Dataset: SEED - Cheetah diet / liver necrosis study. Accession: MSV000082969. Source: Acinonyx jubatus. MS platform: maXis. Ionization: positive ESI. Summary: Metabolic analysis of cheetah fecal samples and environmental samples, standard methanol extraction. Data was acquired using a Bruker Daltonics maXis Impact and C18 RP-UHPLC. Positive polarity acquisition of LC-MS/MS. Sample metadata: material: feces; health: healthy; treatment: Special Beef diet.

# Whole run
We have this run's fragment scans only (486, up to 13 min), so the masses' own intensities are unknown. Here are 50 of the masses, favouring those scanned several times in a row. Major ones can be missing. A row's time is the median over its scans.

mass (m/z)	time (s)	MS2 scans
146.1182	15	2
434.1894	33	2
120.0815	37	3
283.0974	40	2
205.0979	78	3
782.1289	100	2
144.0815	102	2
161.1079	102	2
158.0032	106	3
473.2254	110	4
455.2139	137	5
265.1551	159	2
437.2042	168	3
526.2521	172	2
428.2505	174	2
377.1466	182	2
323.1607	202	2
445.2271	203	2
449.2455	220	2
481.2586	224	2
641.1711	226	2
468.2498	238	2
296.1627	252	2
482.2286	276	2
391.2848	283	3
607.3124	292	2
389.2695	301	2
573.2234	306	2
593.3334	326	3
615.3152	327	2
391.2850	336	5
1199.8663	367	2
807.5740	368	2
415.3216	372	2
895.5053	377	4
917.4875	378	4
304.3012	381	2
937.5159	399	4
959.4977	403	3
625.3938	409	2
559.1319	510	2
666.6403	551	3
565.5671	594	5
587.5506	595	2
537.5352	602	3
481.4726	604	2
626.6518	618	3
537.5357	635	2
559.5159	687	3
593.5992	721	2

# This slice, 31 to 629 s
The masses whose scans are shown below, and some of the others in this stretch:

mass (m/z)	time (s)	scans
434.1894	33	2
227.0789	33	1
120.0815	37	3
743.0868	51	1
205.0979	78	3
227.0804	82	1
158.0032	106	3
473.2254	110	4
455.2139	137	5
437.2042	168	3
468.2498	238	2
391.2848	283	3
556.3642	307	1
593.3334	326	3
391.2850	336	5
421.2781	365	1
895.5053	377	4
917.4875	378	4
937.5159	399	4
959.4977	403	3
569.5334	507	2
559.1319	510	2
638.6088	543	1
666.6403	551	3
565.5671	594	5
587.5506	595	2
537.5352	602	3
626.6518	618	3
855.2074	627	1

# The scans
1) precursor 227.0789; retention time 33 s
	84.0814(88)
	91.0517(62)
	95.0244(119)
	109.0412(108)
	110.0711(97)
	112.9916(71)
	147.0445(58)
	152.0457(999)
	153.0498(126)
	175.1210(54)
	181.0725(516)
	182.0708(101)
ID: Ranked ion formulas (unconfirmed): C8H11N4O4+, score 0.36. Fragments with one fitting formula: 152.0457 C6H6N3O2+, 110.0711 C5H8N3+, 95.0244 C4H3N2O+, 84.0814 C5H10N+.

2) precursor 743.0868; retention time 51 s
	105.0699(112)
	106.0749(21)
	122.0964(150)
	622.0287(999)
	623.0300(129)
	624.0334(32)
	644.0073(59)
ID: Fragments with one fitting formula: 122.0964 C8H12N+, 105.0699 C8H9+.

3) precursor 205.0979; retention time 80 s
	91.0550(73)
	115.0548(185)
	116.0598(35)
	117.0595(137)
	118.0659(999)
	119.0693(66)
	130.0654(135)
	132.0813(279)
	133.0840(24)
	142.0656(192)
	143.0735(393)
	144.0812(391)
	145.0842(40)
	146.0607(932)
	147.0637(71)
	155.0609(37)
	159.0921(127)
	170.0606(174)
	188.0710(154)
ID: [M+H]+ of Tryptophan (C11H12N2O2); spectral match. NC(Cc1c[nH]c2ccccc12)C(=O)O. Compound class: Organoheterocyclic compounds / Indoles and derivatives.
Peak assignments: 91.0550 C7H7+ | 115.0548 C9H7+ | 118.0659 C8H8N+ from *c1c[nH]c2ccccc12 | 130.0654 C9H8N+ indolylmethyl (quinolinium) | 132.0813 C9H10N+ from *Cc1c[nH]c2ccccc12 | 142.0656 C10H8N+ | 143.0735 C10H9N+• | 144.0812 C10H10N+ | 146.0607 C9H8NO+ | 159.0921 C10H11N2+ tryptophan immonium | 170.0606 C11H8NO+ | 188.0710 C11H10NO2+

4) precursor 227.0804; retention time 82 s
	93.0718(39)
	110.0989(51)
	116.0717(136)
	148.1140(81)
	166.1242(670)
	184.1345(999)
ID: Appears at about the same time as scan 3, and the two masses fit one molecule, C11H12N2O2, as [M+H]+ there and [M+Na]+ here. The ion is then C11H12N2NaO2+.

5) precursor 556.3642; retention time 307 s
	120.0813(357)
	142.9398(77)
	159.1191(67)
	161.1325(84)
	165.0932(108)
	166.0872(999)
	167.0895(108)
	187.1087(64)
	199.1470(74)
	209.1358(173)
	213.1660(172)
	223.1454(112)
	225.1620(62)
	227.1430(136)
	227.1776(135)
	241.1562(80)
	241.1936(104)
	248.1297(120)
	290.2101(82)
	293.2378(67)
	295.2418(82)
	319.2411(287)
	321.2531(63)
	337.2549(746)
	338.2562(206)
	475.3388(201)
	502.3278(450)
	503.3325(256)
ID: [M+H]+ of C33H49NO6; probably Phe-CA, CC(CCC(=O)NC(Cc1ccccc1)C(=O)O)C1CCC2C3C(O)CC4CC(O)CCC4(C)C3CC(O)C12C or a near isomer. (p = 0.88). Likely class: Steroids and steroid derivatives. A better scan would help confirm this.
Peak assignments: 120.0813 C8H10N+ | 161.1325 C12H17+ | 166.0872 C9H12NO2+ | 227.1430 C16H19O+ | 248.1297 C14H18NO3+ | 337.2549 C24H33O+

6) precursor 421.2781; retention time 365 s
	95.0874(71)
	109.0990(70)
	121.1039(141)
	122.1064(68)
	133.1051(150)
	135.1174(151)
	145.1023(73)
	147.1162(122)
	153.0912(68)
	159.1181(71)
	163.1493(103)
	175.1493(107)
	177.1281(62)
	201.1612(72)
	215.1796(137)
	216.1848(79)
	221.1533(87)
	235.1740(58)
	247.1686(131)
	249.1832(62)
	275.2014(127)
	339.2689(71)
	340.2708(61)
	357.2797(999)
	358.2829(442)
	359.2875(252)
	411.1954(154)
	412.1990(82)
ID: Fragments with one fitting formula: 163.1493 C12H19+, 159.1181 C12H15+, 145.1023 C11H13+, 135.1174 C10H15+.

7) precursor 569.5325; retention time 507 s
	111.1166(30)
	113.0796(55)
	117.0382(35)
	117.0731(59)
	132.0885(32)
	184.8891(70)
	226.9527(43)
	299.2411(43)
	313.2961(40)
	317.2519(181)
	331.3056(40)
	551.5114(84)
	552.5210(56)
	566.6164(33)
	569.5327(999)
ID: Best ion formula, uncertain: C39H69O2+. A better scan would help confirm this.

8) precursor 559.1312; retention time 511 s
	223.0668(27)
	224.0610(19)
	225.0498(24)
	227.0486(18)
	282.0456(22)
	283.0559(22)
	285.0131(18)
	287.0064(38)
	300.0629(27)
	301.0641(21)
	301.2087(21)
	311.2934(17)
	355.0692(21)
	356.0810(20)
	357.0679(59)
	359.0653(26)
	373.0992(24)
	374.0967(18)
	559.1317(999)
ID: Likely siloxane background ion. A better scan would help confirm this. (p = 0.93)

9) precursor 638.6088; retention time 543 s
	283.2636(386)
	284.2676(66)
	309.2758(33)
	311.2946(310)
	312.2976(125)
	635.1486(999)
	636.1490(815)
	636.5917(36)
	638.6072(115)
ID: Best ion formula, uncertain: C40H80NO4+. A better scan would help confirm this. Much of the strong signal is not assigned to this ion.

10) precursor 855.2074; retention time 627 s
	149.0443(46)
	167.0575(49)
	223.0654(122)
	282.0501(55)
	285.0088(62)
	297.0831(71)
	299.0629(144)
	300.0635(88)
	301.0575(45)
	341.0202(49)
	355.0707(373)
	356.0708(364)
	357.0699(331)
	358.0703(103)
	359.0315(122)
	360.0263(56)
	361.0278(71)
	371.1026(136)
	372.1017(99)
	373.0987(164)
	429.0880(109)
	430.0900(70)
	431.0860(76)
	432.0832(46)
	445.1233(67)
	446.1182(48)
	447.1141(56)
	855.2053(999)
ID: Likely siloxane background ion. (p = 0.95)

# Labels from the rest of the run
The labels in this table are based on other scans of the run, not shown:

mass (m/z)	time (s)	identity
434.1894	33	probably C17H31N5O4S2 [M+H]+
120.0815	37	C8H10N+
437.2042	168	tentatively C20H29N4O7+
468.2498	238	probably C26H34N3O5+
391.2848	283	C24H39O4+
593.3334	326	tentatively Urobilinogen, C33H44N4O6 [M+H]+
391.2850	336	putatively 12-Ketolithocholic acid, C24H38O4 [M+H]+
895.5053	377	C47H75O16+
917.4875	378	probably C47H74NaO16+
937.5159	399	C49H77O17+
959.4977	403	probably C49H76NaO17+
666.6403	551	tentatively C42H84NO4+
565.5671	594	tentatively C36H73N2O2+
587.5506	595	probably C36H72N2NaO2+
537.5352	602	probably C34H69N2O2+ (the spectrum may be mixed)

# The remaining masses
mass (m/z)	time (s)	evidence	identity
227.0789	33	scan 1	unknown
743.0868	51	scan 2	unknown
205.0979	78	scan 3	putatively Tryptophan, C11H12N2O2 [M+H]+
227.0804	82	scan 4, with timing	probably [M+Na]+ of the molecule that gives 205.0979 (putatively Tryptophan)
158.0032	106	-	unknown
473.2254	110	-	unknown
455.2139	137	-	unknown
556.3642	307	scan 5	likely Phe-CA or an isomer, C33H49NO6 [M+H]+
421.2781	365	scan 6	unknown
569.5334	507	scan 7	tentatively C39H69O2+
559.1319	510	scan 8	probably a siloxane background ion
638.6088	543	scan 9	tentatively C40H80NO4+ (the spectrum may be mixed)
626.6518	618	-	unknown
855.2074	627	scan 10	probably a siloxane background ion

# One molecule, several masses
- At 78 s, 2 masses probably come from one molecule, putatively Tryptophan (C11H12N2O2): 205.0979 [M+H]+ and 227.0804 [M+Na]+.